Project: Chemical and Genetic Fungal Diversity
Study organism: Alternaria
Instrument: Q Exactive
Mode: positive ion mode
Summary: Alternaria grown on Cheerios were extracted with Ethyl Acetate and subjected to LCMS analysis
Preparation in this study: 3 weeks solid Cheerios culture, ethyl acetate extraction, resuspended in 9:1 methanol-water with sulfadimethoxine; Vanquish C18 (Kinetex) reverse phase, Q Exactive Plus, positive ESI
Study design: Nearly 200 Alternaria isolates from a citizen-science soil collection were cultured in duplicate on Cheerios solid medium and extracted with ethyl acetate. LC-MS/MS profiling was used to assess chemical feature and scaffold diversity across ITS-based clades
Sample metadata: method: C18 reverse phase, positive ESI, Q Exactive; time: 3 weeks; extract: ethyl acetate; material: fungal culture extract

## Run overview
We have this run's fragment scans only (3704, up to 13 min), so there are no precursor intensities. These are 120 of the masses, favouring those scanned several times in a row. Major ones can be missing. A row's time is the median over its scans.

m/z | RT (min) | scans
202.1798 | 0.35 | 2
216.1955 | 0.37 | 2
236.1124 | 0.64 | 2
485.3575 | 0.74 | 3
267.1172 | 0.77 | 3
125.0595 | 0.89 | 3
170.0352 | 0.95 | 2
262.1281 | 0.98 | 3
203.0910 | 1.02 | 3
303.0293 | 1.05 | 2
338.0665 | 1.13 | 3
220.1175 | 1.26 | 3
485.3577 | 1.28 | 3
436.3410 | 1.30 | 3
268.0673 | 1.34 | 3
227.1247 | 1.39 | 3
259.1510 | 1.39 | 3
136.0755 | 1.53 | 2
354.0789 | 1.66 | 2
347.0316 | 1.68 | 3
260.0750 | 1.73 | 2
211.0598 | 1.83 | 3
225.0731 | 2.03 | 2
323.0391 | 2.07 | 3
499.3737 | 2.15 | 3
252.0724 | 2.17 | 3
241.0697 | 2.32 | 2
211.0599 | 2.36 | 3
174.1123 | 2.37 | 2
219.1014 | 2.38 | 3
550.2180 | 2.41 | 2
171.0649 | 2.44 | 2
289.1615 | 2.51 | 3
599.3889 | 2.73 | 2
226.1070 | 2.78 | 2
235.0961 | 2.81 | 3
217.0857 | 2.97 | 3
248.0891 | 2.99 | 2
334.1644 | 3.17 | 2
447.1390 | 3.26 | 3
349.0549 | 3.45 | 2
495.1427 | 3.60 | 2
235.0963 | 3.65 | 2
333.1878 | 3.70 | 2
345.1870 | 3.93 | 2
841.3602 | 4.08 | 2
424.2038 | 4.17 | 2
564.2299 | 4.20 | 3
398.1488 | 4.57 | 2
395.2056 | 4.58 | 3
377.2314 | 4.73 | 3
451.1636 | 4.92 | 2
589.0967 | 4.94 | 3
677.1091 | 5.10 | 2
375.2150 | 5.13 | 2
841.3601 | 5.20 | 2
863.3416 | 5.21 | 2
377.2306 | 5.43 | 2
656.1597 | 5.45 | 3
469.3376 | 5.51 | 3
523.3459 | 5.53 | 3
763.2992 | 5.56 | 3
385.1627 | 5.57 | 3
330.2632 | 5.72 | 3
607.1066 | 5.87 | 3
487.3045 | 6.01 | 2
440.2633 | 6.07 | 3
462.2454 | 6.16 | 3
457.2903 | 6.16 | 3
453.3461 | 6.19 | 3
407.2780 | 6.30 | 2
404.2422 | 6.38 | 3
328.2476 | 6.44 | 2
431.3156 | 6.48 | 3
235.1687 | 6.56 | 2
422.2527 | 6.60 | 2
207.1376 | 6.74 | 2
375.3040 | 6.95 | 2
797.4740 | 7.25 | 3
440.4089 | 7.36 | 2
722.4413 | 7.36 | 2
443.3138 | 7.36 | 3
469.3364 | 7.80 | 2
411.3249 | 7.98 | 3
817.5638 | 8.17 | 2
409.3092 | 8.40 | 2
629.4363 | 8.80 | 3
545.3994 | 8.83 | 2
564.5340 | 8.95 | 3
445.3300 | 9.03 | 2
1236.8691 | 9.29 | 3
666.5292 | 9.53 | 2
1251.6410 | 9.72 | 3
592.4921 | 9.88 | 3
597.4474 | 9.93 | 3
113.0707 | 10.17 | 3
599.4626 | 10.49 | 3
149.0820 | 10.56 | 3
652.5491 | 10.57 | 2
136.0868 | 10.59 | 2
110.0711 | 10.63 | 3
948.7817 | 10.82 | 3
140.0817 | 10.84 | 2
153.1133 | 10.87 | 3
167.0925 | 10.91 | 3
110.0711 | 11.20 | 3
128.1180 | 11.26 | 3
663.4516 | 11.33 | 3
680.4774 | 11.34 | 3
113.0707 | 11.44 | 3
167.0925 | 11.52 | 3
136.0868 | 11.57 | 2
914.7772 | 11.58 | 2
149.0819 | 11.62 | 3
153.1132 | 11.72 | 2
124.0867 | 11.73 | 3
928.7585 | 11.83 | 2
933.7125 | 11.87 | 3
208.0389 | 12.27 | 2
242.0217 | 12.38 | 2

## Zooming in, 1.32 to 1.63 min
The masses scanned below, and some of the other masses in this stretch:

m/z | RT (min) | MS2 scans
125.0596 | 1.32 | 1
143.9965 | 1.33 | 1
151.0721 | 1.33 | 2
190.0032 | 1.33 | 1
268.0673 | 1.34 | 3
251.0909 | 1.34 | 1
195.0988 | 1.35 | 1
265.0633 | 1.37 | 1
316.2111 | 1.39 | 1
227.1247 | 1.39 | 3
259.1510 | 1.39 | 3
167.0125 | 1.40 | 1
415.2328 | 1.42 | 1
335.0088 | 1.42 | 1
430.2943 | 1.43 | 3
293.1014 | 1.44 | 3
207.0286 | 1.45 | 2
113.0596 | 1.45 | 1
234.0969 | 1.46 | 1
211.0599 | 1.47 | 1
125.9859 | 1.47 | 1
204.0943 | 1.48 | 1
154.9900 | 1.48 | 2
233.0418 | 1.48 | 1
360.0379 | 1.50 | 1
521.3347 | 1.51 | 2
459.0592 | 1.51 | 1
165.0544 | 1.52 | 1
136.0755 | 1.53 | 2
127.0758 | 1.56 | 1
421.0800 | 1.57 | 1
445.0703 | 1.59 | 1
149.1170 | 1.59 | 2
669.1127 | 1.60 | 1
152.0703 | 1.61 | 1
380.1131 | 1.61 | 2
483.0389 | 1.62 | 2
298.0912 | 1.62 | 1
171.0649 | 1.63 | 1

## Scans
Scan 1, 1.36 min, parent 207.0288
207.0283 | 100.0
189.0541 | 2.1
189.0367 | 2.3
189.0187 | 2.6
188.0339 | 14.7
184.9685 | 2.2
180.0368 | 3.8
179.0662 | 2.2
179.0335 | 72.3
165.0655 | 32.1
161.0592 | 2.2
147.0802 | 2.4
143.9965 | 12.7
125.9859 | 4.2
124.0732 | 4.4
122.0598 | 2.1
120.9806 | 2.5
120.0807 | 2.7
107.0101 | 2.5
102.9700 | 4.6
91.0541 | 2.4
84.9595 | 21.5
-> Best ion formula, uncertain: C10H7O5+. The call may need more than this one scan.

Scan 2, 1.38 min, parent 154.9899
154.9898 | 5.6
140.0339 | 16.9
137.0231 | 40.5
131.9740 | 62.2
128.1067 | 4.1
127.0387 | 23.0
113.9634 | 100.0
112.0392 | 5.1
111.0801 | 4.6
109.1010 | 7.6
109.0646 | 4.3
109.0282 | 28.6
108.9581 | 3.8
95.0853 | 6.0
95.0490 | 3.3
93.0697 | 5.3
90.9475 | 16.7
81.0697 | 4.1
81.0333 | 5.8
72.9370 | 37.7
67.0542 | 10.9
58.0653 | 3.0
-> Likely iron adduct ion: FeC4H7N2O+.

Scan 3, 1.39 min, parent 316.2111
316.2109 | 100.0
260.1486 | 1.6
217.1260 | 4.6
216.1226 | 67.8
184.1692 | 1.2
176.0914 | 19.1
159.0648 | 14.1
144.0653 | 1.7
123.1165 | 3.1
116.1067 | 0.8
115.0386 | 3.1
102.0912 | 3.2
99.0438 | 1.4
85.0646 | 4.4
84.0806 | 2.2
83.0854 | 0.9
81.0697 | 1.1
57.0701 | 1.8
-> [M+H]+ of C16H29NO5; best candidate, uncertain: COC(=O)CCC(=O)OCCN1C(C)(C)CC(O)CC1(C)C.
Structure candidates for C16H29NO5 [M+H]+, most likely first:
- 0.66 COC(=O)CCC(=O)OCCN1C(C)(C)CC(O)CC1(C)C
- 0.06 C=C(CC(=O)OC)OOCCN1C(C)(C)CC(O)CC1(C)C
- 0.03 COC(=O)CCC(=O)OCCN1C(C)(C)CCC(O)C1(C)C
- 0.25 not listed
Peaks:
- 85.0646: C5H9O+
- 102.0912: C5H12NO+
- 115.0386: C5H7O3+
- 123.1165: C9H15+
- 159.0648: C7H11O4+
- 176.0914: C7H14NO4+
- 216.1226: C10H18NO4+
- 316.2109: precursor

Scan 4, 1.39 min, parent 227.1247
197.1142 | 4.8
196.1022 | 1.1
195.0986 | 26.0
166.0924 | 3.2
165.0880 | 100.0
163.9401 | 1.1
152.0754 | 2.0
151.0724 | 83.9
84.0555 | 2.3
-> Precursor loses CH4O to 195.0986.

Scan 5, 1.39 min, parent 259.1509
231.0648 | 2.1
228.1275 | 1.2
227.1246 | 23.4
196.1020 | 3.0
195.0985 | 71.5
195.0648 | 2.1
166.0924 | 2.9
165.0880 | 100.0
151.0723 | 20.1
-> C9H19N6O3+; most likely C9H18N6O3 as [M+H]+. No structure assigned.
Structure candidates for C9H18N6O3 [M+H]+, most likely first:
- 0.45 COCNc1nc(NCOC)nc(NCOC)n1
- 0.24 COCNc1nc(N)nc(N(COC)COC)n1
- 0.31 not listed
Peaks:
- 165.0880: C6H9N6+
- 195.0985: C7H11N6O+
- 227.1246: C8H15N6O2+ (CH4O lost)

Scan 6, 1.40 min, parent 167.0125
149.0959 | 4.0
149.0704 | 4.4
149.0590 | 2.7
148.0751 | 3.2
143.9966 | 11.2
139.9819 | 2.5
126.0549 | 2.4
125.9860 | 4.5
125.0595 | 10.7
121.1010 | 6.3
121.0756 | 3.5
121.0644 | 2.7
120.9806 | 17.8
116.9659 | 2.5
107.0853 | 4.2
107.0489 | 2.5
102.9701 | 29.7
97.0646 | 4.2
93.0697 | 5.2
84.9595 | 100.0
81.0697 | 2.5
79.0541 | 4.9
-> Reads as inorganic or metal-containing ion.

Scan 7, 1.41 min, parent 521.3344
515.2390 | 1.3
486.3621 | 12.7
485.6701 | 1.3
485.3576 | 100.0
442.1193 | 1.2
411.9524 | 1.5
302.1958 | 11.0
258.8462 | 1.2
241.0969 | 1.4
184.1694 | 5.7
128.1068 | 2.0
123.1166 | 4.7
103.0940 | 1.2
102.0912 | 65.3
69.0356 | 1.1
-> Best ion formula, uncertain: C30H46N2NaO4+. This ion alone may not settle the call. Some main peaks are unassigned, so the spectrum may be mixed.

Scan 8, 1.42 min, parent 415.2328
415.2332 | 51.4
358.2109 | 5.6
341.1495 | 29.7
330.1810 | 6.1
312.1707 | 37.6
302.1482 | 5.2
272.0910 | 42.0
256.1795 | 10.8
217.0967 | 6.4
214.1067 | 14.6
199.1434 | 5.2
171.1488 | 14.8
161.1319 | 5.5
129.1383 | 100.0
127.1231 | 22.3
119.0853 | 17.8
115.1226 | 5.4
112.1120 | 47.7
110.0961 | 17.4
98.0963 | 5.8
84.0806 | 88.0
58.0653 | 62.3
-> C22H31N4O4+; most likely C22H30N4O4 as [M+H]+. No structure assigned.
Peaks:
- 58.0653: C3H8N+
- 84.0806: C5H10N+
- 98.0963: C6H12N+
- 110.0961: C7H12N+
- 112.1120: C7H14N+
- 115.1226: C6H15N2+
- 119.0853: C9H11+
- 127.1231: C7H15N2+
- 129.1383: C7H17N2+
- 161.1319: C12H17+
- 171.1488: C9H19N2O+
- 199.1434: C10H19N2O2+
- 214.1067: C10H16NO4+
- 217.0967: C12H13N2O2+
- 256.1795: C16H22N3+
- 272.0910: C15H14NO4+
- 312.1707: C18H22N3O2+
- 330.1810: C18H24N3O3+ (C4H7NO lost)
- 341.1495: C19H21N2O4+ (C3H10N2 lost)
- 358.2109: C20H28N3O3+ (C2H3NO lost)
- 415.2332: precursor

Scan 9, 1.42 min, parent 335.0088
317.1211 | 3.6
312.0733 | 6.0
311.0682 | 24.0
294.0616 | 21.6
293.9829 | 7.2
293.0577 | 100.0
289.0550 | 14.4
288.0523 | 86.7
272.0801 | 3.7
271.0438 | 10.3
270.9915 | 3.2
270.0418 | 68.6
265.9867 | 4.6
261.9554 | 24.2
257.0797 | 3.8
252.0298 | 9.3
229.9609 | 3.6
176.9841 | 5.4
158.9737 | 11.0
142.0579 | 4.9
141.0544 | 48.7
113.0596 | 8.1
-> Likely iron adduct ion: FeC10H16N2O5Cl+.

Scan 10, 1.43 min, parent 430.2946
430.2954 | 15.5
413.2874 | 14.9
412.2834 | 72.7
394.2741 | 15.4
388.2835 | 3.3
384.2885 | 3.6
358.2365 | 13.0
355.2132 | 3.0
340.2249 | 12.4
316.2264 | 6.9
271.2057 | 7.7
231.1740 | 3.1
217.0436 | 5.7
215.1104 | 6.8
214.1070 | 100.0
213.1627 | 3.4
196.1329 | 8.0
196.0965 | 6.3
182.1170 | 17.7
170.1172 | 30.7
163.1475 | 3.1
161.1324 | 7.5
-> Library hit: CC(CC)c1c(O)c(C(=O)C2C3C(C)CC(C)CC3C=CC2C2(C)OC2C)c(O)n1C; C26H39NO4; [M+H]+. No standard was run, so an isomer is possible.
Peaks:
- 161.1324: C12H17+
- 163.1475: C12H19+
- 170.1172: C9H16NO2+ (*c1c(O)c(C(C)CC)n(C)c1O)
- 182.1170: C10H16NO2+
- 196.0965: C10H14NO3+ (*C(=O)c1c(O)c(C(C)CC)n(C)c1O)
- 196.1329: C11H18NO2+
- 213.1627: C16H21+
- 214.1070: C10H16NO4+
- 231.1740: C16H23O+
- 316.2264: C20H30NO2+
- 358.2365: C22H32NO3+ (*C1C=CC2CC(C)CC(C)C2C1C(=O)c1c(O)c(C(C)CC)n(C)c1O)
- 384.2885: C25H38NO2+ (CH2O2 lost)
- 388.2835: C24H38NO3+ (C2H2O lost)
- 394.2741: C26H36NO2+ (2 H2O lost)
- 412.2834: C26H38NO3+ (H2O lost)
- 430.2954: precursor

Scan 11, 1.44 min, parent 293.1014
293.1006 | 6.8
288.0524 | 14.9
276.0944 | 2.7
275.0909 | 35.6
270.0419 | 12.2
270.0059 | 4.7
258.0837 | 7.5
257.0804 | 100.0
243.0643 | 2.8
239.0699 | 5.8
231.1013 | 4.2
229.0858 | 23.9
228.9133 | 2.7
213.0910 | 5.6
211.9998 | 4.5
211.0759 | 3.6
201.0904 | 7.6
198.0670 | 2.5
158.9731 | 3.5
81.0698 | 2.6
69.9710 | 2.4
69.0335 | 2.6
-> C15H16O6, [M+H]+: Altenuene or an isomer (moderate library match). COc1cc(O)c2c(c1)C1=CC(O)C(O)CC1(C)OC2=O.
Peaks:
- 69.0335: C4H5O+
- 201.0904: C13H13O2+ (C2H4O4 lost)
- 211.0759: C14H11O2+
- 213.0910: C14H13O2+ (CH4O4 lost)
- 229.0858: C14H13O3+ (CH2O2 + H2O lost)
- 231.1013: C14H15O3+ (CH2O3 lost)
- 239.0699: C15H11O3+ (3 H2O lost)
- 257.0804: C15H13O4+ (2 H2O lost)
- 275.0909: C15H15O5+ (H2O lost)
- 293.1006: precursor

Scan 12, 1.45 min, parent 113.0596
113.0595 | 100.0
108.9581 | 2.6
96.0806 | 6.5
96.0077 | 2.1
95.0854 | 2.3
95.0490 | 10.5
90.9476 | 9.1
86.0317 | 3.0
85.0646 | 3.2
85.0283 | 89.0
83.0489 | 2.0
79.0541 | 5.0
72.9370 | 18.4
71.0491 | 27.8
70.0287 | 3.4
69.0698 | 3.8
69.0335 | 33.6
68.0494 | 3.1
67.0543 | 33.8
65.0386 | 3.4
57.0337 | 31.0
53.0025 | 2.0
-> Composition C6H9O2+; not identified further.
Peaks:
- 57.0337: C3H5O+ (C3H4O lost)
- 67.0543: C5H7+ (CH2O2 lost)
- 69.0335: C4H5O+ (C2H4O lost)
- 69.0698: C5H9+ (CO2 lost)
- 71.0491: C4H7O+ (C2H2O lost)
- 85.0283: C4H5O2+ (C2H4 lost)
- 95.0490: C6H7O+ (H2O lost)
- 113.0595: precursor

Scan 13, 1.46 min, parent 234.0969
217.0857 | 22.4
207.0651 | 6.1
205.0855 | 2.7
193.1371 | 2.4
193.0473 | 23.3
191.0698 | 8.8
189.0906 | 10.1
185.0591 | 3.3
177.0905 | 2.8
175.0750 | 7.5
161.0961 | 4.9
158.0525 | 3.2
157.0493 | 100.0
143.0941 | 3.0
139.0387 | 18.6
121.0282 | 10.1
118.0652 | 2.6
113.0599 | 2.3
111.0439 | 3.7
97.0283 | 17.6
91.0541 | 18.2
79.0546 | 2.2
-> Best ion formula, uncertain: C9H16NO6+.
Peaks:
- 91.0541: C7H7+
- 97.0283: C5H5O2+
- 121.0282: C7H5O2+
- 139.0387: C7H7O3+
- 157.0493: C7H9O4+ (C2H7NO2 lost)

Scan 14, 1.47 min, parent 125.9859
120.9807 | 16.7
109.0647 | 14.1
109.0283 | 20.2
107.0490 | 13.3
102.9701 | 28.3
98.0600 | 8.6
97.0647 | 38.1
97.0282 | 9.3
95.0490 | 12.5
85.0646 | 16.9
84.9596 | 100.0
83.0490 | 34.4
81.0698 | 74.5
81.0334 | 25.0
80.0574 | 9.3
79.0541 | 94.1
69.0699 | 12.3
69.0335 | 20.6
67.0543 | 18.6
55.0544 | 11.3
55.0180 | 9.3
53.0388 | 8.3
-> Unknown.

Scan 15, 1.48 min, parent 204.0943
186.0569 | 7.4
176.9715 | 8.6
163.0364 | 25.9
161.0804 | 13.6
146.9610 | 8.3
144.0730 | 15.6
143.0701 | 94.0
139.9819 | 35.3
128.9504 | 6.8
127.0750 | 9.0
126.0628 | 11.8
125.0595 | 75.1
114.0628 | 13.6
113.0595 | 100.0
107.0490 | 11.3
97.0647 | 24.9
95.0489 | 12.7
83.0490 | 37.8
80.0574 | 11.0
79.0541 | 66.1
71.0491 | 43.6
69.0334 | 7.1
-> C9H15O5+; most likely C9H14O5 as [M+H]+. No structure assigned. What was isolated is the M+1 isotope of that ion.

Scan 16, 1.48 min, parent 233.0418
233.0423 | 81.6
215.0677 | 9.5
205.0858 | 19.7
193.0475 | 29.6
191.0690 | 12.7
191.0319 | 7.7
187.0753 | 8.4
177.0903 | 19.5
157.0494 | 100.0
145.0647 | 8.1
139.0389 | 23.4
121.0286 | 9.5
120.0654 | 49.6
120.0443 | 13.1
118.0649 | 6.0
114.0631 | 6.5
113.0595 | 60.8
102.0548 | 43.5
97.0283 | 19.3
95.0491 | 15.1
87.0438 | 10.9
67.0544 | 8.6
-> C10H10NaO5+; most likely C10H10O5 as [M+Na]+. No structure assigned. This ion alone may not settle the call.
Peaks:
- 67.0544: C5H7+
- 87.0438: C4H7O2+
- 95.0491: C6H7O+
- 97.0283: C5H5O2+
- 113.0595: C6H9O2+
- 121.0286: C7H5O2+
- 139.0389: C7H7O3+ (C3H3NaO2 lost)
- 157.0494: C7H9O4+ (C3HNaO lost)
- 191.0319: C8H8NaO4+ (C2H2O lost)
- 233.0423: precursor

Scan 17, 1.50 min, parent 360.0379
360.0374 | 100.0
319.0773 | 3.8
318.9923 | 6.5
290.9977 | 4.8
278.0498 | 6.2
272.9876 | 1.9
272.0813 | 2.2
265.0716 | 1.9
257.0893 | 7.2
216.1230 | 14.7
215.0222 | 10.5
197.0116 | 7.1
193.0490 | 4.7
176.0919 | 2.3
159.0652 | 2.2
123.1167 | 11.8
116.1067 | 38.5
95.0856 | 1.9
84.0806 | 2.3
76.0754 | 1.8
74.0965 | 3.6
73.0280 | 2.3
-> By mass alone: 159.0652 C7H11O4+, 123.1167 C9H15+, 116.1067 C6H14NO+, 84.0806 C5H10N+, 74.0965 C4H12N+, 73.0280 C3H5O2+.

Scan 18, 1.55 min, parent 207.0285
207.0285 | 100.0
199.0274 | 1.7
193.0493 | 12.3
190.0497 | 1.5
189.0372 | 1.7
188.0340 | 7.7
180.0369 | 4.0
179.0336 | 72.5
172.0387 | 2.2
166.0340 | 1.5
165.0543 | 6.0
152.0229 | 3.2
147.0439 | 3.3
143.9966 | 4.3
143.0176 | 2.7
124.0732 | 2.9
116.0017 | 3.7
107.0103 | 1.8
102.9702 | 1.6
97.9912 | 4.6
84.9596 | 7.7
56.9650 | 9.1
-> Best ion formula, uncertain: C10H7O5+.
Structure candidates for C10H6O5 [M+H]+, most likely first:
- 0.25 Flaviolin, O=C1C=C(O)c2c(O)cc(O)cc2C1=O
- 0.06 (5-hydroxy-4-oxochromen-2-yl) formate, O=COc1cc(=O)c2c(O)cccc2o1
- 0.69 not listed
Peaks:
- 179.0336: C9H7O4+ (CO lost)
- 207.0285: precursor

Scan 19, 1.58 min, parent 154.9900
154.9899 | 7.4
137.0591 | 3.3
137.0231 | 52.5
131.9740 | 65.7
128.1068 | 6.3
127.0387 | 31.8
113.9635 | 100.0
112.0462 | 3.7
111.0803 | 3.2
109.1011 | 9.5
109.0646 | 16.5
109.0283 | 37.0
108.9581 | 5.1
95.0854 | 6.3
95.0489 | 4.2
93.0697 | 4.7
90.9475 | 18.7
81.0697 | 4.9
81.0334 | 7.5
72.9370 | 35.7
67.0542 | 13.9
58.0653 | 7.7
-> Likely iron adduct ion: FeC4H7N2O+.

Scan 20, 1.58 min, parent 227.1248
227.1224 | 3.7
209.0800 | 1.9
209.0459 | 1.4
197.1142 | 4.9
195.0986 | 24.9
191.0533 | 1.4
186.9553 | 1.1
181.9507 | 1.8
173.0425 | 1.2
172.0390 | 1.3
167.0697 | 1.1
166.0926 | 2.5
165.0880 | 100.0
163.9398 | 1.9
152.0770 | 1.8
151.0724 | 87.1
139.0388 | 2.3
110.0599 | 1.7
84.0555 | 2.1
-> Best ion formula, uncertain: C8H15N6O2+. This ion alone may not settle the call.
Peaks:
- 165.0880: C6H9N6+ (C2H6O2 lost)
- 195.0986: C7H11N6O+ (CH4O lost)
- 197.1142: C7H13N6O+ (CH2O lost)
- 227.1224: precursor

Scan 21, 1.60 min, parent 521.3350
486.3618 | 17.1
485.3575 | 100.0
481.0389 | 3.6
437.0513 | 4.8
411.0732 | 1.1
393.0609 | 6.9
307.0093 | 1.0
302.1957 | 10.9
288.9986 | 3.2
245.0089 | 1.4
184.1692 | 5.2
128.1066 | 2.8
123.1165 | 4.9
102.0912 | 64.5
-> Precursor loses HCl to 485.3575. By mass alone: 102.0912 C5H12NO+.

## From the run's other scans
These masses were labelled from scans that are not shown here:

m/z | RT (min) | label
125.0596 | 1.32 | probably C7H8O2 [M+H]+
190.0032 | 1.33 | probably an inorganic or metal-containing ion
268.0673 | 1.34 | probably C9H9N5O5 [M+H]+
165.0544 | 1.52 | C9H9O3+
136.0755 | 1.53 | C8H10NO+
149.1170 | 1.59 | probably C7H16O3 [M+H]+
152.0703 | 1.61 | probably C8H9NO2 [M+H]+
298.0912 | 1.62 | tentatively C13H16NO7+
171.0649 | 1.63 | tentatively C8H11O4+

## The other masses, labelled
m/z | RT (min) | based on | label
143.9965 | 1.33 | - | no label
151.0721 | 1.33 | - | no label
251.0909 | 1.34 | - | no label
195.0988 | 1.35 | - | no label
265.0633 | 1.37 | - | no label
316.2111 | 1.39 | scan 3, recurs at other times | tentatively COC(=O)CCC(=O)OCCN1C(C)(C)CC(O)CC1(C)C, C16H29NO5 [M+H]+, usually a lab contaminant (perhaps background, or a peak's tail)
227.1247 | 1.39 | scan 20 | tentatively C8H15N6O2+
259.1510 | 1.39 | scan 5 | probably C9H18N6O3 [M+H]+
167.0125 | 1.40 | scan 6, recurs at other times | probably an inorganic or metal-containing ion (perhaps background, or a peak's tail)
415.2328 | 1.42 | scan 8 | probably C22H30N4O4 [M+H]+
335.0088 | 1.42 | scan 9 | probably an iron adduct ion
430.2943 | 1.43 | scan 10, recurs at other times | putatively CCC(C)c1c(O)c(C(=O)C2C3C(C)CC(C)CC3C=CC2C2(C)OC2C)c(O)n1C, C26H39NO4 [M+H]+ (perhaps background, or a peak's tail)
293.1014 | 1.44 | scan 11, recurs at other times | tentatively Altenuene or an isomer, C15H16O6 [M+H]+ (perhaps background, or a peak's tail)
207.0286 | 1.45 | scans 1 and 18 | tentatively C10H7O5+
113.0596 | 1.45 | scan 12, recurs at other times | C6H9O2+ (perhaps background, or a peak's tail)
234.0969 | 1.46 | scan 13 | tentatively C9H16NO6+
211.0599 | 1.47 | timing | probably [M+H]+ of the molecule that gives 233.0418 (C10H10O5)
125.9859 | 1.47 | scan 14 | no label
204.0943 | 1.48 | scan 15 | perhaps an isotope peak of C9H15O5+
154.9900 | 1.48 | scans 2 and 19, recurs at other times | probably an iron adduct ion (perhaps background, or a peak's tail)
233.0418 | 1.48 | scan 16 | probably C10H10O5 [M+Na]+
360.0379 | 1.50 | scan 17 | no label
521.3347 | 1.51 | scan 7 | tentatively C30H46N2NaO4+ (the spectrum may be mixed)
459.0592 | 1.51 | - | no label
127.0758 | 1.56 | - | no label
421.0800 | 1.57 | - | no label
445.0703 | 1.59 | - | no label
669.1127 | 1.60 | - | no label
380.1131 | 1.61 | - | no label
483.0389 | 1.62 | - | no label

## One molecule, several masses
- At 1.48 min, 2 masses probably come from one molecule, C10H10O5: 233.0418 [M+Na]+ and 211.0599 [M+H]+.